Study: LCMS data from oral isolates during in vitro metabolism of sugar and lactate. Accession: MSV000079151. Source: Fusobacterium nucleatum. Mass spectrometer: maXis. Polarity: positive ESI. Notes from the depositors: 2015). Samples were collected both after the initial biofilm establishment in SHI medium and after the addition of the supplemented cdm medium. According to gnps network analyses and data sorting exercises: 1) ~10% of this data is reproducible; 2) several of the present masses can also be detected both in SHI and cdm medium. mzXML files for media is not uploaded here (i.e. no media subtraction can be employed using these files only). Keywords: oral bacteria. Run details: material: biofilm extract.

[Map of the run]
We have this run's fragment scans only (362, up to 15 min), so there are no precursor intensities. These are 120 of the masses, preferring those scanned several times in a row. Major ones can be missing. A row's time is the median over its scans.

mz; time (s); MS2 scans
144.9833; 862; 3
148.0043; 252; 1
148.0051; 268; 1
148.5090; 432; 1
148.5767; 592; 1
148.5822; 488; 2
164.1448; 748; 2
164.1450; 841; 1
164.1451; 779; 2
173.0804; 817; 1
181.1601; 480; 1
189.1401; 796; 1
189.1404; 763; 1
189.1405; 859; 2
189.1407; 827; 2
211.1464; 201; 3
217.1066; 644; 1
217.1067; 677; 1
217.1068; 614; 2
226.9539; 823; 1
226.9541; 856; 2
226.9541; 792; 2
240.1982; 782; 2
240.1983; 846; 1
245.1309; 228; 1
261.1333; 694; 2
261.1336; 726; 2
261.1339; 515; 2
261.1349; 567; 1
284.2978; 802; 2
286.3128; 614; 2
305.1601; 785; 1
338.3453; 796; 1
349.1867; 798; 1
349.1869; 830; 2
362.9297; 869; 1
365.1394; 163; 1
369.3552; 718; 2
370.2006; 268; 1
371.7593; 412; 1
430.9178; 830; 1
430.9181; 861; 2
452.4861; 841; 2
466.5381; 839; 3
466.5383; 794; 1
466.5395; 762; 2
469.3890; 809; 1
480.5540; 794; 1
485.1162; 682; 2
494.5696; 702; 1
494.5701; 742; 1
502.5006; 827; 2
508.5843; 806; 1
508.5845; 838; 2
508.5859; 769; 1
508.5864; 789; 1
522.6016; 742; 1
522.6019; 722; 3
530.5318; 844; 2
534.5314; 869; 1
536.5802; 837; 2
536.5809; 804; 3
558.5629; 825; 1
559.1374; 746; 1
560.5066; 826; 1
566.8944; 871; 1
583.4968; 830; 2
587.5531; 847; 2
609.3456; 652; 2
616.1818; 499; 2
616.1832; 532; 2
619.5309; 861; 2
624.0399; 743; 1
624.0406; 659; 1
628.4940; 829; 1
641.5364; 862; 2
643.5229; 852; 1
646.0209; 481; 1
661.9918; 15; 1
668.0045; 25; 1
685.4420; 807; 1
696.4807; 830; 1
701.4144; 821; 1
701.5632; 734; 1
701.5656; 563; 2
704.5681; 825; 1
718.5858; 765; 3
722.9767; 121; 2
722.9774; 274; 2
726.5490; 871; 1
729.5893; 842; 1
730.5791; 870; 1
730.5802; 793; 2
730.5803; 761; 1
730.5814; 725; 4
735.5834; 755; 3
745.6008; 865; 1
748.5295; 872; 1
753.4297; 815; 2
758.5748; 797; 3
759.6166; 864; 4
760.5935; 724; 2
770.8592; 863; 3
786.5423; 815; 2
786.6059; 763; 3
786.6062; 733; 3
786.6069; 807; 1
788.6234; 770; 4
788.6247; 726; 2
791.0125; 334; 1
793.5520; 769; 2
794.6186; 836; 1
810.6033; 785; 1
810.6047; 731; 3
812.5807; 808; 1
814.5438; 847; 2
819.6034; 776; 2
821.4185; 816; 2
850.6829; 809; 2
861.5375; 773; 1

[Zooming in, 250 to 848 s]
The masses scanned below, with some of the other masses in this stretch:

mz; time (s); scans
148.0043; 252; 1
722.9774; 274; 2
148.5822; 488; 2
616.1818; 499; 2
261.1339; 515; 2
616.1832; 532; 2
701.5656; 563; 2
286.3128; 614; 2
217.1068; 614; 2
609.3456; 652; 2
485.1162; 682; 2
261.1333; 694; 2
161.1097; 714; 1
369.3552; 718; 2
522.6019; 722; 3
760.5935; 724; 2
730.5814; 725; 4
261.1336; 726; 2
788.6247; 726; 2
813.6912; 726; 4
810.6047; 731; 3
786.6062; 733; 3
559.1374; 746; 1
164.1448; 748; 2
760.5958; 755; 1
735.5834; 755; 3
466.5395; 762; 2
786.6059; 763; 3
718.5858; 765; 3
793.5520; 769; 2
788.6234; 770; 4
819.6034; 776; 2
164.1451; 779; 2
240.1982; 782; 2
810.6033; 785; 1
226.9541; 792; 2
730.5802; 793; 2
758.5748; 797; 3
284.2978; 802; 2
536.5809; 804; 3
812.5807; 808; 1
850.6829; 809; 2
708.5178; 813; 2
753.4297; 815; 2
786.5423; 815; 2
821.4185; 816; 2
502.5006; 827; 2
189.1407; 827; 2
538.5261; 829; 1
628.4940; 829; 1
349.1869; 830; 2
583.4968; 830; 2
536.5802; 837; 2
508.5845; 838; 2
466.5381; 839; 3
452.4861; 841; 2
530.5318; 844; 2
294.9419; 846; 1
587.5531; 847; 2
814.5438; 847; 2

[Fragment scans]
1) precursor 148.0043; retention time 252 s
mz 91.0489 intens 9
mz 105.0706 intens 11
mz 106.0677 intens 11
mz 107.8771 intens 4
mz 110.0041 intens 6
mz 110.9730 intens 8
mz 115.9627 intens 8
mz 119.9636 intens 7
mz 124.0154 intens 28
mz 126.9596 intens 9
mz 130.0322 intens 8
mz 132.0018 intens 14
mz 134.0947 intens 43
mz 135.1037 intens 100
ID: Ion formula probably C2H7NNaO3S+. Much of the strong signal is not assigned to this ion.

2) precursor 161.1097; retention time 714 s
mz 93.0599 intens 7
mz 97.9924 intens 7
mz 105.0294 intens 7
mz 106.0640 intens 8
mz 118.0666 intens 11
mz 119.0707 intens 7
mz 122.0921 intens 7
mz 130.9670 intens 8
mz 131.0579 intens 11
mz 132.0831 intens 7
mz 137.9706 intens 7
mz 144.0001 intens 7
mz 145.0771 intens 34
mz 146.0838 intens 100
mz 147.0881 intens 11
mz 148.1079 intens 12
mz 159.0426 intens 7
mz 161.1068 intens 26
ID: Ranked ion formulas (unconfirmed): C10H13N2+, score 0.37. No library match.

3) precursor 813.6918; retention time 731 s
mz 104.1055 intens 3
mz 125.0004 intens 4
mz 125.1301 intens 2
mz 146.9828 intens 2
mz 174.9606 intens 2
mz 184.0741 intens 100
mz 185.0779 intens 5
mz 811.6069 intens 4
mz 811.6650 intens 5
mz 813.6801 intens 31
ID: Probably SM 42:2;O2, C47H93N2O6P, as [M+H]+. A better scan would help confirm this.

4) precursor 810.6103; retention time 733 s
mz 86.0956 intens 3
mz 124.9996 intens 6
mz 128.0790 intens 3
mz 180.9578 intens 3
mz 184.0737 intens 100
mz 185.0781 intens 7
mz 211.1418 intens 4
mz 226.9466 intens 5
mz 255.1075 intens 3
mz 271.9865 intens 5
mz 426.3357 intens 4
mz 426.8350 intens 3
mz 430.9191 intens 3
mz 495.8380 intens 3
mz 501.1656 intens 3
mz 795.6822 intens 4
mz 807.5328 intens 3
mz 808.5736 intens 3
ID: Probably PC 38:4, C46H84NO8P, as [M+H]+.

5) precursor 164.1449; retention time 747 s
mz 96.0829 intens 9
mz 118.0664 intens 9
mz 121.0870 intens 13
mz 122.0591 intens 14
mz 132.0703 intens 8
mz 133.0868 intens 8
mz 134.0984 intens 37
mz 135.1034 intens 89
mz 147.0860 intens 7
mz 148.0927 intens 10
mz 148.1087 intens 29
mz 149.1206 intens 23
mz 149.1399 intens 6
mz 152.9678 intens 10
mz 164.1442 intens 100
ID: Likely formula C11H17N ([M+H]+, ion C11H18N+). A better scan would help confirm this.

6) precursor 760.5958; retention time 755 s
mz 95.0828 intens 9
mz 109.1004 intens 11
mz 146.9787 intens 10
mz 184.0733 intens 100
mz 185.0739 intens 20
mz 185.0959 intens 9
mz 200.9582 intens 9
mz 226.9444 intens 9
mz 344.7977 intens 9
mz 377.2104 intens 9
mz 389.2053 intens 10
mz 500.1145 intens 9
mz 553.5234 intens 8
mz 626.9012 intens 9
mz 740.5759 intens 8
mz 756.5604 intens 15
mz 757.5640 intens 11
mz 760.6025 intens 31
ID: Ion formula probably C42H83NO8P+. A better scan would help confirm this.

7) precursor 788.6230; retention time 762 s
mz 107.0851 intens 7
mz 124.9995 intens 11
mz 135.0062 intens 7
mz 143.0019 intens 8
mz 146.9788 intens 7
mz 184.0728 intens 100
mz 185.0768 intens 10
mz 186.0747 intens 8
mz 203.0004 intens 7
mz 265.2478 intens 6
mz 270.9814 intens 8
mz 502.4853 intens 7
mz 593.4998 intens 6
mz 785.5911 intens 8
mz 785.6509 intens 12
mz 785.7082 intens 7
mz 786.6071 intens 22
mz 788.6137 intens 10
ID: Fragment formulas: 502.4853 C30H64NO4+, 184.0728 C5H15NO4P+, 124.9995 C2H6O4P+, 107.0851 C8H11+. Likely formula C44H86NO8P ([M+H]+, ion C44H87NO8P+). Class: Glycerophospholipids.

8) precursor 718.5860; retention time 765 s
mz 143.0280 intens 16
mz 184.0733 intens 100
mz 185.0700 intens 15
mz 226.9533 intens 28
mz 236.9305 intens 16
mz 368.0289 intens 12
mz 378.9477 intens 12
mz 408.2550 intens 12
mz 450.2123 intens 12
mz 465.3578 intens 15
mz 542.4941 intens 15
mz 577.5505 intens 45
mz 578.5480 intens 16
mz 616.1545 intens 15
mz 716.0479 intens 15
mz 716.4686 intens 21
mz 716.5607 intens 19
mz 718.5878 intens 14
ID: Ion formula probably C40H81NO7P+. A better scan would help confirm this.

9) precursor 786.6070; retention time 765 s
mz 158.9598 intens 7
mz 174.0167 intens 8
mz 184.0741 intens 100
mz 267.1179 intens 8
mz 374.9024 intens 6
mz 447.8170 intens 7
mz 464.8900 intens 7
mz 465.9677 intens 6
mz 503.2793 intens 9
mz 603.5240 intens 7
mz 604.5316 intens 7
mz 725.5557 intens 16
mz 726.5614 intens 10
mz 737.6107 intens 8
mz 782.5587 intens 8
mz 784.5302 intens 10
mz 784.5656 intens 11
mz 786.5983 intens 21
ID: Assigned product ions: 604.5316 C38H70NO4+, 503.2793 C25H44O8P+, 267.1179 C21H15+. Ion formula probably C44H85NO8P+. Class: Glycerophospholipids.

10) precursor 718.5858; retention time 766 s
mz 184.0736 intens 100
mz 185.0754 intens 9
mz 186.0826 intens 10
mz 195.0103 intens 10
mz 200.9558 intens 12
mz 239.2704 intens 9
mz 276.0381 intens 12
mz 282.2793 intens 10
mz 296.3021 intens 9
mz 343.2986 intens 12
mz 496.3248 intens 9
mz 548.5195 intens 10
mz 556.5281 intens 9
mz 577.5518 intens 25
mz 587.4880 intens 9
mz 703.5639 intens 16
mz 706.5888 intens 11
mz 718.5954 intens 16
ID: Tentatively the lipid PC O-32:1 (C40H80NO7P, [M+H]+). A better scan would help confirm this.

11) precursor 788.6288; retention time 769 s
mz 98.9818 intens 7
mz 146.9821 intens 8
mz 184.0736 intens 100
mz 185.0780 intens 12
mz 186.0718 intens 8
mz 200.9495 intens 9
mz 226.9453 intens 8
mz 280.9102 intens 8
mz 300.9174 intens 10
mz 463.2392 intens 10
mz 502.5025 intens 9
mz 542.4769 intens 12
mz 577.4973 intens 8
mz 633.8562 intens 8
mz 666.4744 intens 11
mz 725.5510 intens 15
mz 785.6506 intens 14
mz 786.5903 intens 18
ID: Likely formula C44H86NO8P ([M+H]+, ion C44H87NO8P+). Class: Glycerophospholipids. A better scan would help confirm this.

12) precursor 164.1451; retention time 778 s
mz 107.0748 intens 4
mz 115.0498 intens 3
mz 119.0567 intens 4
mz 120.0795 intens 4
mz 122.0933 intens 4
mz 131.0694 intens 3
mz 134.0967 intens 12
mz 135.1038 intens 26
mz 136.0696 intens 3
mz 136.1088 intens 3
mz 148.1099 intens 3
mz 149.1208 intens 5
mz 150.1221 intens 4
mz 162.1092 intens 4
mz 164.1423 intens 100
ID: Likely formula C11H17N ([M+H]+, ion C11H18N+). A better scan would help confirm this.

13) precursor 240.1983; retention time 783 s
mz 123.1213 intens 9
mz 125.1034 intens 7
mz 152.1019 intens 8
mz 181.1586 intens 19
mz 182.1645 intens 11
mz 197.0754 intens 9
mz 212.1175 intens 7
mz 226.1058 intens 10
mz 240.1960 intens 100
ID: Ion formula probably C14H26NO2+. A better scan would help confirm this.

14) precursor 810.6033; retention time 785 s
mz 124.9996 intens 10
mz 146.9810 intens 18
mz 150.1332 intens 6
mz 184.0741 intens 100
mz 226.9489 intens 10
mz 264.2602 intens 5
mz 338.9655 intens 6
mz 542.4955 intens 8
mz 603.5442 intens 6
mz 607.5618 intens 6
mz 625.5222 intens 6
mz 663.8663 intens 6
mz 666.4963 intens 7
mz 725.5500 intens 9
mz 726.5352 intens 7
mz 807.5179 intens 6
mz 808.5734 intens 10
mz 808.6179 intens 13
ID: Assigned product ions: 726.5352 C41H77NO7P+, 725.5500 C42H78O7P+, 542.4955 C36H64NO2+, 124.9996 C2H6O4P+. Likely formula C46H84NO8P ([M+H]+, ion C46H85NO8P+). Class: Glycerophospholipids.

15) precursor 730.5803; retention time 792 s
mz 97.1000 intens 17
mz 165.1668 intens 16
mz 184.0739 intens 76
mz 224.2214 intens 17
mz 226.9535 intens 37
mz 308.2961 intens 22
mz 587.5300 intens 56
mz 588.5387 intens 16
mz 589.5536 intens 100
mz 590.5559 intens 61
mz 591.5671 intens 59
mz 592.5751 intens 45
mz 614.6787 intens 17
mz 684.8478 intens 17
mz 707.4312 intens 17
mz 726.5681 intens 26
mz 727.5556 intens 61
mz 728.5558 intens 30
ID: Neutral losses: C2H8NO4P to 589.5536. Ion formula probably C41H81NO7P+.

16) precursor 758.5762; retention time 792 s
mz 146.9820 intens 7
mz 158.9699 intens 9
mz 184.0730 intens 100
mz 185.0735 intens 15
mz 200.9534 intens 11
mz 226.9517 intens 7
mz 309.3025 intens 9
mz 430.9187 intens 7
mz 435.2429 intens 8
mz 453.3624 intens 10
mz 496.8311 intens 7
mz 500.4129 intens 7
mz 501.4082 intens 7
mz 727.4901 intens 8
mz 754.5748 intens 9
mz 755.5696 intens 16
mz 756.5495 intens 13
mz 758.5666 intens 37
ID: Assigned product ions: 184.0730 C5H15NO4P+, 158.9699 CH4O7P+. Likely formula C42H80NO8P ([M+H]+, ion C42H81NO8P+). Class: Glycerophospholipids.

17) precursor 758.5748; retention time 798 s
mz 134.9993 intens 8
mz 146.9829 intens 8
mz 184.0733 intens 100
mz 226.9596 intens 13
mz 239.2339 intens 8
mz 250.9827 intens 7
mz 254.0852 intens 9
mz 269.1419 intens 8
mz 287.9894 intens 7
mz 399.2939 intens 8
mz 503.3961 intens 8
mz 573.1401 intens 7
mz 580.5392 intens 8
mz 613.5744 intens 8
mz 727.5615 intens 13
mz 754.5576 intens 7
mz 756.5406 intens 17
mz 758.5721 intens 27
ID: Assigned ions: 613.5744 C38H77O5+, 146.9829 C4H4O4P+. Probably PC 34:2, C42H80NO8P, as [M+H]+.

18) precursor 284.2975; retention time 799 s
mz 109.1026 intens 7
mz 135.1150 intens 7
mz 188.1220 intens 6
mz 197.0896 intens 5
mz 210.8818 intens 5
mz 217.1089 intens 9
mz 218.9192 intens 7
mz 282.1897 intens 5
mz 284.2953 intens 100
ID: Ion formula probably C18H38NO+. A better scan would help confirm this.

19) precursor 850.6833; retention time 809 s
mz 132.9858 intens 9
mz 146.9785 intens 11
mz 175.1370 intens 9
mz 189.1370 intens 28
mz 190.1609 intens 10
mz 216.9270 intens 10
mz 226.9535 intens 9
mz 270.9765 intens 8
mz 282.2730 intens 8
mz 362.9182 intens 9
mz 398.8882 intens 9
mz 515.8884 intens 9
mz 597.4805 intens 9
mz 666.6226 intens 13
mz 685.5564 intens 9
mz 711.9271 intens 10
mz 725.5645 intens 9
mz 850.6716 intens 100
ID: Composition C48H93NNaO9+; not identified further. This ion alone may not settle the call.

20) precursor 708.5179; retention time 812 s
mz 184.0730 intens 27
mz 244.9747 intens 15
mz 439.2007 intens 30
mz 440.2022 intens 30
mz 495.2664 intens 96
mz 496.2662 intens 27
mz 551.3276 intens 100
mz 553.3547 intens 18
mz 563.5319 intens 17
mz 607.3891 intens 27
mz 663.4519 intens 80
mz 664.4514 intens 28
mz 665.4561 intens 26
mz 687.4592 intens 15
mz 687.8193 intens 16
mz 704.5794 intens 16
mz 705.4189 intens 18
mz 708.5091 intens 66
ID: Neutral losses: C2H7N to 663.4519. Ranked ion formulas (unconfirmed): C37H75NO9P+, score 0.22. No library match.

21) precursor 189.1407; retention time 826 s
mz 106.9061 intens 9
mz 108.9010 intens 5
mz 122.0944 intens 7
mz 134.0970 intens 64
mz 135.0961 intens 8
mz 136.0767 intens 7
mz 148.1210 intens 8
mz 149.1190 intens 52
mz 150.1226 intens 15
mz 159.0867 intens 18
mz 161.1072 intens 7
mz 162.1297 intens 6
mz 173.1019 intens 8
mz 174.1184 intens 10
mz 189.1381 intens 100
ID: Neutral losses: C2H4 to 161.1072. Likely formula C12H16N2 ([M+H]+, ion C12H17N2+). A better scan would help confirm this.
Candidates for C12H16N2 [M+H]+, with the chance of each: 0.27 2-(N,2,4,6-tetramethylanilino)acetonitrile, Cc1cc(C)c(N(C)CC#N)c(C)c1; 0.73 none of these

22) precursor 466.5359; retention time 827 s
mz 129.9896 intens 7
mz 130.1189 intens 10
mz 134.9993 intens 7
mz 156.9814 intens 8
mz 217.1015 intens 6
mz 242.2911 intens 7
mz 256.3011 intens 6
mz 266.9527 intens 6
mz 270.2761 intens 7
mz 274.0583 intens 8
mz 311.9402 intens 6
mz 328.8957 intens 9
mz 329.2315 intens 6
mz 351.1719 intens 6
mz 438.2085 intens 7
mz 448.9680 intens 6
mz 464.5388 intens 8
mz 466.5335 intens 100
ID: Ion formula probably C32H68N+. A better scan would help confirm this.

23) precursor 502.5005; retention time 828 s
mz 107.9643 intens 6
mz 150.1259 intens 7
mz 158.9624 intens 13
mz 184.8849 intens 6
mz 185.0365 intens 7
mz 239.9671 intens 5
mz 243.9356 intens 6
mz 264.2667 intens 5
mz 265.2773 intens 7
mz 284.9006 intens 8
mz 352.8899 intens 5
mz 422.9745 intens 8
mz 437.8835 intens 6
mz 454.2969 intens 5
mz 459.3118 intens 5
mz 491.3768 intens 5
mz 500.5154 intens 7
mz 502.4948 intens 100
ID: Ion formula probably C32H65NNaO+. This ion alone may not settle the call.

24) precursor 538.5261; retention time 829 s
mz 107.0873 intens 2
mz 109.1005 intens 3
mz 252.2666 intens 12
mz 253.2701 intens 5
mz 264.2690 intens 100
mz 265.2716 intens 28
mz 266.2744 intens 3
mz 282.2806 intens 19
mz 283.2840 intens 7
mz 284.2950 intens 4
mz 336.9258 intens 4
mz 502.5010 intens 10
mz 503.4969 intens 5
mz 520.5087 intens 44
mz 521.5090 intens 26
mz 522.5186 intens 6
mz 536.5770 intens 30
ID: Neutral losses: H2O to 520.5087, 2 H2O to 502.5010. Assigned ions: 520.5087 C34H66NO2+, 282.2806 C18H36NO+, 264.2690 C18H34N+. Tentatively the lipid Cer 34:1;O2 (C34H67NO3, [M+H]+).

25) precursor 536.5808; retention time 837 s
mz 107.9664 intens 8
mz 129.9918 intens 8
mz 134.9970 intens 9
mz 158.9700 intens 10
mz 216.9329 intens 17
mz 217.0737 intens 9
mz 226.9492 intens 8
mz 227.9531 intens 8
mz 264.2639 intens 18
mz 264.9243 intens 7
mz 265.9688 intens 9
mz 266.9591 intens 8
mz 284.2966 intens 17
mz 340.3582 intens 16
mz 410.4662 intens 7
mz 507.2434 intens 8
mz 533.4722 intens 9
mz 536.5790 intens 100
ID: Ion formula probably C36H74NO+. A better scan would help confirm this.

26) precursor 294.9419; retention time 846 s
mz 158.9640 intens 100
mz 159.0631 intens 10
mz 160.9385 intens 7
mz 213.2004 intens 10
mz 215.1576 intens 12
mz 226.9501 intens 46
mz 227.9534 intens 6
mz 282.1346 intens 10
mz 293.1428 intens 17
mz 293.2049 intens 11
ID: Likely salt cluster ion.

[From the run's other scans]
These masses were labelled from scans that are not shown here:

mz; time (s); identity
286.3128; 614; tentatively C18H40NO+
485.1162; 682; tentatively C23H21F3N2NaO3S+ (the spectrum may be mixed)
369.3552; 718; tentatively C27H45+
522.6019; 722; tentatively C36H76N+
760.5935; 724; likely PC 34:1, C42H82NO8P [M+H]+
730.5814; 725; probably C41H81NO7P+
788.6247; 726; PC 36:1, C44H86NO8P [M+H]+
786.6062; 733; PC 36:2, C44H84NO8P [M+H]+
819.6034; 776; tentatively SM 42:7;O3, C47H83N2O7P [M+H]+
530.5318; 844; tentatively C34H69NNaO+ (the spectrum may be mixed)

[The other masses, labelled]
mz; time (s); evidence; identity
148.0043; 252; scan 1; tentatively C2H7NNaO3S+ (the spectrum may be mixed)
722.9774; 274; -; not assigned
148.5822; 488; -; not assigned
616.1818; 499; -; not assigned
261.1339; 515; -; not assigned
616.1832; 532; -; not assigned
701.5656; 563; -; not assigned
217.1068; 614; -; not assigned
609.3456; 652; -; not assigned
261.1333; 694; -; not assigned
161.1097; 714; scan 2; not assigned
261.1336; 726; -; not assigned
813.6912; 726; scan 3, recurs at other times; likely SM 42:2;O2, C47H93N2O6P [M+H]+ (perhaps background, or a peak's tail)
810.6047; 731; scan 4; likely PC 38:4, C46H84NO8P [M+H]+
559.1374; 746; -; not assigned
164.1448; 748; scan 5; probably C11H17N [M+H]+
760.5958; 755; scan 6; tentatively C42H83NO8P+
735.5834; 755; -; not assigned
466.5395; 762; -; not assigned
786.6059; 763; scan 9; tentatively C44H85NO8P+
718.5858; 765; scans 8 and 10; tentatively PC O-32:1, C40H80NO7P [M+H]+
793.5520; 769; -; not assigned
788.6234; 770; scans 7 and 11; probably C44H86NO8P [M+H]+
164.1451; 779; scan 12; probably C11H17N [M+H]+
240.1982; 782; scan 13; tentatively C14H26NO2+
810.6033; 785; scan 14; probably C46H84NO8P [M+H]+
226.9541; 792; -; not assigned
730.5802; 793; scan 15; tentatively C41H81NO7P+
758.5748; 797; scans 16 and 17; likely PC 34:2, C42H80NO8P [M+H]+
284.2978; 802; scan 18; tentatively C18H38NO+
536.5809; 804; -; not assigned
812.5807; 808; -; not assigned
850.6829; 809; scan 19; probably C48H93NNaO9+
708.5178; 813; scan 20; not assigned
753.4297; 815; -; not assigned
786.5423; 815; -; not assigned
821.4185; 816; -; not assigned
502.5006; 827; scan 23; tentatively C32H65NNaO+
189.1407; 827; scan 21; probably C12H16N2 [M+H]+
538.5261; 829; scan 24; tentatively Cer 34:1;O2, C34H67NO3 [M+H]+
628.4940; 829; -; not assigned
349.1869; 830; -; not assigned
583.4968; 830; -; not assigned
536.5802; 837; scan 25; tentatively C36H74NO+
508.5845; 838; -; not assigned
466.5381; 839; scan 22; tentatively C32H68N+
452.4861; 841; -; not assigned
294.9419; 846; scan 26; probably a salt cluster ion
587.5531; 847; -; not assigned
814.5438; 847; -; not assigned